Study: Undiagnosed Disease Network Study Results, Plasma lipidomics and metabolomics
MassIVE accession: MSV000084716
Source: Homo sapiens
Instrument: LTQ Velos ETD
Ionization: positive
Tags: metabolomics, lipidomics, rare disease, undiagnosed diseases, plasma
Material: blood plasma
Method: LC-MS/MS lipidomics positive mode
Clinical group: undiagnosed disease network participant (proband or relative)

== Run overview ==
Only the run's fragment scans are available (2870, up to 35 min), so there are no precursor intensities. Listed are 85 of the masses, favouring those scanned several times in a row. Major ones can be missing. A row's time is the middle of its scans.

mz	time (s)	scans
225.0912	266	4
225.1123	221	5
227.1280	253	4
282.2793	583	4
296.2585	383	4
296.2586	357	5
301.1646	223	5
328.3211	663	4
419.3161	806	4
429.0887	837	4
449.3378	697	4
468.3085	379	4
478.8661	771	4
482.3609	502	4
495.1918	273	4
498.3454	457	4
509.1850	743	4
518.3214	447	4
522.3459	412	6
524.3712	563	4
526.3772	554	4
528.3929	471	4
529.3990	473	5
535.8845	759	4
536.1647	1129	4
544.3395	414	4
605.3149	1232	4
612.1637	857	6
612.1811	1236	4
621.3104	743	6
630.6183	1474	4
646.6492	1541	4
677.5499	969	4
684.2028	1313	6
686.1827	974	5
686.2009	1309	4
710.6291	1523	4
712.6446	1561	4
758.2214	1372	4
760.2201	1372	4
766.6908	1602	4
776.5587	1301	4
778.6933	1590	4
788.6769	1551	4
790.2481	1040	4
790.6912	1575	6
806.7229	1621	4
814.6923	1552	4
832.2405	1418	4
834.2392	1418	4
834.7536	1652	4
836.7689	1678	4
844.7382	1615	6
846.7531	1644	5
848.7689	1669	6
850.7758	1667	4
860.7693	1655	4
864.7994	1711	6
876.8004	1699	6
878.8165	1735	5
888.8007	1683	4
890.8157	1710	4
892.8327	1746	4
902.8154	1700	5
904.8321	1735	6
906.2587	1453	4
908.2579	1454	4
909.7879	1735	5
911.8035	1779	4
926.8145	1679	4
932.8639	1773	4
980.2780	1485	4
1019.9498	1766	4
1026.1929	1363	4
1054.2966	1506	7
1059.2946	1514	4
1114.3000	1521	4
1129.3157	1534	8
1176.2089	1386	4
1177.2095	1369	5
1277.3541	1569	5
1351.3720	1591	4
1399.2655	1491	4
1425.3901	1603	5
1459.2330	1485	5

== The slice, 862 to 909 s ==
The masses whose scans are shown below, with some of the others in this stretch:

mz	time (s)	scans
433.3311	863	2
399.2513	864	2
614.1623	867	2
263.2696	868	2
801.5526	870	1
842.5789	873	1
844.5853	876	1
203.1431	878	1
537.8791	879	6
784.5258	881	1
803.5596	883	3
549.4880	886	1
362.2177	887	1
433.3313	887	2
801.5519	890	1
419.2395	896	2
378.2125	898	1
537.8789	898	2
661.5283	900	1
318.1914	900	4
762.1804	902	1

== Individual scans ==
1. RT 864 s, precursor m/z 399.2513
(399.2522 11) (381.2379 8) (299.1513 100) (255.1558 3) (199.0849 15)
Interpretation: The ion is C18H40O7P+. This scan alone may not settle the call. Some main peaks are unassigned, so the spectrum may be mixed.

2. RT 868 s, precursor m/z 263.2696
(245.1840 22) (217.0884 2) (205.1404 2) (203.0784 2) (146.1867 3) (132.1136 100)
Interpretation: Ion formula probably C14H35N2O2+. This scan alone may not settle the call. (p = 0.73)

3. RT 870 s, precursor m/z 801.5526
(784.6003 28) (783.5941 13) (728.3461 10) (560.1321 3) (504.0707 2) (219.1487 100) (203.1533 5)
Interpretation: [M+NH4]+ of C48H69N3O6; a weak lead is Irganox 3114, CC(C)(C)c1cc(Cn2c(=O)n(Cc3cc(C(C)(C)C)c(O)c(C(C)(C)C)c3)c(=O)n(Cc3cc(C(C)(C)C)c(O)c(C(C)(C)C)c3)c2=O)cc(C(C)(C)C)c1O or something close to it. This scan alone may not settle the call. (p = 0.66).
Assigned peaks: 219.1487 C13H19N2O+; 203.1533 C13H19N2+
Candidates for C48H69N3O6 [M+NH4]+, with the chance of each: 28% Irganox 3114, CC(C)(C)c1cc(Cn2c(=O)n(Cc3cc(C(C)(C)C)c(O)c(C(C)(C)C)c3)c(=O)n(Cc3cc(C(C)(C)C)c(O)c(C(C)(C)C)c3)c2=O)cc(C(C)(C)C)c1O; 72% none of these

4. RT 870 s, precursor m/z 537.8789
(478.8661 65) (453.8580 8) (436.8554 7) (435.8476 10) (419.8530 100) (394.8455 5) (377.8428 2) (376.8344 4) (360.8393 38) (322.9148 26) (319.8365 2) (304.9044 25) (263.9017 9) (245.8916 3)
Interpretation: Reads as inorganic or metal-containing ion. (p = 0.80)

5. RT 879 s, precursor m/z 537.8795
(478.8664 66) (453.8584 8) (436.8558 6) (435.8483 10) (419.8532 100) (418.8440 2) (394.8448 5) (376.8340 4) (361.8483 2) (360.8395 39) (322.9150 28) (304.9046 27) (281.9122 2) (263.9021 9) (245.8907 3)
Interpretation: Reads as inorganic or metal-containing ion. (p = 0.80)

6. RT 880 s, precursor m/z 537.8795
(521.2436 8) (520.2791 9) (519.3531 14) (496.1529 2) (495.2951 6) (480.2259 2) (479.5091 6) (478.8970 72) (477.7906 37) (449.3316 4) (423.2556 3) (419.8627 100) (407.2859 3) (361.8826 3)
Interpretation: Reads as inorganic or metal-containing ion. This scan alone may not settle the call. (p = 0.78)

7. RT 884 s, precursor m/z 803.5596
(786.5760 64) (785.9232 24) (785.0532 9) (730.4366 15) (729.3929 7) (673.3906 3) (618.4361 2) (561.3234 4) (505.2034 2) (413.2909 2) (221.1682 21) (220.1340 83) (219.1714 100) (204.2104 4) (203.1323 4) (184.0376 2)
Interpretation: Ion formula probably C48H73N4O6+. The selected precursor is its M+2 isotope peak.

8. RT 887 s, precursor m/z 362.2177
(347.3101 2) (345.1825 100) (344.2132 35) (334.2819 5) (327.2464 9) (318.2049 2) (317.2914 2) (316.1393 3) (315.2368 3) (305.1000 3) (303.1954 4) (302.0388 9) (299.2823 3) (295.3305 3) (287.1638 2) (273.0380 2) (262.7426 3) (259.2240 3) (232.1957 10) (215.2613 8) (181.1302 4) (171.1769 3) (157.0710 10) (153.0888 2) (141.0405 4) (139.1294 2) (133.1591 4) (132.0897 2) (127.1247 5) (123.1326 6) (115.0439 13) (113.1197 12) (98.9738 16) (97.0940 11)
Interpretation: Ion formula probably C17H32NO7+. This scan alone may not settle the call.

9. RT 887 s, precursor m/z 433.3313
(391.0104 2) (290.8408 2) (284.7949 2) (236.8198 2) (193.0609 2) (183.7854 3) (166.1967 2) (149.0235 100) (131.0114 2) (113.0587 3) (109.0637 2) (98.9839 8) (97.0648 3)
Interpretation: Ion formula probably C27H45O4+. This scan alone may not settle the call. (p = 0.71).
Assigned peaks: 149.0235 C8H5O3+

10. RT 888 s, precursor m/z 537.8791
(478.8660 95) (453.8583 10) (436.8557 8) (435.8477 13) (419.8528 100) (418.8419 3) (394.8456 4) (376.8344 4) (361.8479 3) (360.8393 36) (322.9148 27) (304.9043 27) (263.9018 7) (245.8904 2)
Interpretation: Reads as inorganic or metal-containing ion. (p = 0.80)

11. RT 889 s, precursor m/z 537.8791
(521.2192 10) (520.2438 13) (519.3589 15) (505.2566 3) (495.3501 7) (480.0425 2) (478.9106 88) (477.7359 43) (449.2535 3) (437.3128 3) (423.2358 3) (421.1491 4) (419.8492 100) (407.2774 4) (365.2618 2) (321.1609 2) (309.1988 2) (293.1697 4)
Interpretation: Reads as inorganic or metal-containing ion. This scan alone may not settle the call. (p = 0.78)

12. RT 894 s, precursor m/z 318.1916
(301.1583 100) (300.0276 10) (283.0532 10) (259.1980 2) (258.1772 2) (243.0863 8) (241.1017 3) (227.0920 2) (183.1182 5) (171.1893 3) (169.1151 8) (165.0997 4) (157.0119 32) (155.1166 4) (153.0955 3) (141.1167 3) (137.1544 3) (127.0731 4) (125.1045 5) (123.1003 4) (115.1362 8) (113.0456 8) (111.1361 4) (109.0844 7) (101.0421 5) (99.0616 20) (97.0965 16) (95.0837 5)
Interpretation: The ion is C15H28NO6+. This scan alone may not settle the call. Some main peaks are unassigned, so the spectrum may be mixed.

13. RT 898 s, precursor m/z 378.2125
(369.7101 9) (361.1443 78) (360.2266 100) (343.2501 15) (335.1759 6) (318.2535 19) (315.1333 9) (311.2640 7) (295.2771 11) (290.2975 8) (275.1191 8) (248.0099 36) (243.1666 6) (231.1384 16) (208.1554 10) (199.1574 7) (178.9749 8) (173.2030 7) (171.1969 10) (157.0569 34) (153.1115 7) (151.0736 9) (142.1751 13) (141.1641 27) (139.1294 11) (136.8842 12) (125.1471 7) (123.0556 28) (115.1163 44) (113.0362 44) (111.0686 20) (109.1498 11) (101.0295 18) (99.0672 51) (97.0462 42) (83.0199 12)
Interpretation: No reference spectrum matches. Formula: undetermined. Small ions: 141.1641 C10H21+, 123.0556 C6H7N2O+.

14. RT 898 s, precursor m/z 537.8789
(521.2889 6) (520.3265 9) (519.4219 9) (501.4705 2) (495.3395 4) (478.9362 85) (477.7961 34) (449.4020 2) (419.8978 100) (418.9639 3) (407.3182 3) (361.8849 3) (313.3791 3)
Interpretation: Reads as inorganic or metal-containing ion. This scan alone may not settle the call. (p = 0.78)

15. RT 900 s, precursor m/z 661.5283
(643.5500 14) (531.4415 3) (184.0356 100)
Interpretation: Ion formula probably C36H74N2O6P+. This scan alone may not settle the call.

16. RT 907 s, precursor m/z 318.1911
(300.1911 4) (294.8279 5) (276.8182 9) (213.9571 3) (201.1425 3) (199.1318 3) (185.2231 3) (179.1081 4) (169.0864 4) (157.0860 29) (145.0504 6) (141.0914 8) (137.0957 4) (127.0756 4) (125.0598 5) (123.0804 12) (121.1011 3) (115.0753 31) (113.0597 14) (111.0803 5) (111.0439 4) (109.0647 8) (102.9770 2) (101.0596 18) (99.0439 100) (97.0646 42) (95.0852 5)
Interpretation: Likely formula C15H24O6 ([M+NH4]+, ion C15H28NO6+). (p = 0.87).
Assigned peaks: 169.0864 C9H13O3+; 157.0860 C8H13O3+; 145.0504 C6H9O4+; 141.0914 C8H13O2+; 137.0957 C9H13O+; 127.0756 C7H11O2+; 125.0598 C7H9O2+; 123.0804 C8H11O+; 115.0753 C6H11O2+; 113.0597 C6H9O2+; 111.0803 C7H11O+; 111.0439 C6H7O2+; 109.0647 C7H9O+; 101.0596 C5H9O2+; 99.0439 C5H7O2+; 97.0646 C6H9O+; 95.0852 C7H11+
Candidates for C15H24O6 [M+NH4]+, with the chance of each: 11% CC=COC1C(C2COC(C)(C)O2)OC2OC(C)(C)OC21; 89% none of these

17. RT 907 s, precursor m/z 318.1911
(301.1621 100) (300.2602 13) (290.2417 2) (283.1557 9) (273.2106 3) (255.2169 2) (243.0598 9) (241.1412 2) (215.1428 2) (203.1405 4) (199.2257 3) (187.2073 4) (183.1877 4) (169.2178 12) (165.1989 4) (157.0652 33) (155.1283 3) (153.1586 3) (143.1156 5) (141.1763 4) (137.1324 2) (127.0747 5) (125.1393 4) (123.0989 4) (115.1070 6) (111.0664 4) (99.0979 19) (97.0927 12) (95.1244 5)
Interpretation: The ion is C15H28NO6+. This scan alone may not settle the call.

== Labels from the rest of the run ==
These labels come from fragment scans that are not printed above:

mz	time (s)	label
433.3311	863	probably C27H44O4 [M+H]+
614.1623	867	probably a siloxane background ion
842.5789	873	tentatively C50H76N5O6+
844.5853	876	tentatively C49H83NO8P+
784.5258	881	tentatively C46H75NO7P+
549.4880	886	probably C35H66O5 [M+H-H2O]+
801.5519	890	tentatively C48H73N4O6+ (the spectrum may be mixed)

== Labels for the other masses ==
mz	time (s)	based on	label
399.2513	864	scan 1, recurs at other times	probably C18H40O7P+ (the spectrum may be mixed) (perhaps background, or a peak's tail)
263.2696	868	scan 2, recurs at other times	tentatively C14H35N2O2+ (perhaps background, or a peak's tail)
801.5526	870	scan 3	tentatively Irganox 3114 or an isomer, C48H69N3O6 [M+NH4]+, usually a lab contaminant
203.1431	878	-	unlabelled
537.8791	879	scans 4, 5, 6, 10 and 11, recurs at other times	probably an inorganic or metal-containing ion (perhaps background, or a peak's tail)
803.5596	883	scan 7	perhaps an isotope peak of C48H73N4O6+
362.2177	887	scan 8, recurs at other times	tentatively C17H32NO7+ (perhaps background, or a peak's tail)
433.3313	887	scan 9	tentatively C27H45O4+
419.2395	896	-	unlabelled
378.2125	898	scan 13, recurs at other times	unlabelled (perhaps background, or a peak's tail)
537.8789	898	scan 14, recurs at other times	probably an inorganic or metal-containing ion (perhaps background, or a peak's tail)
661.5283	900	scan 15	tentatively C36H74N2O6P+
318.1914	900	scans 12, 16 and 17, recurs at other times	probably C15H24O6 [M+NH4]+ (perhaps background, or a peak's tail)
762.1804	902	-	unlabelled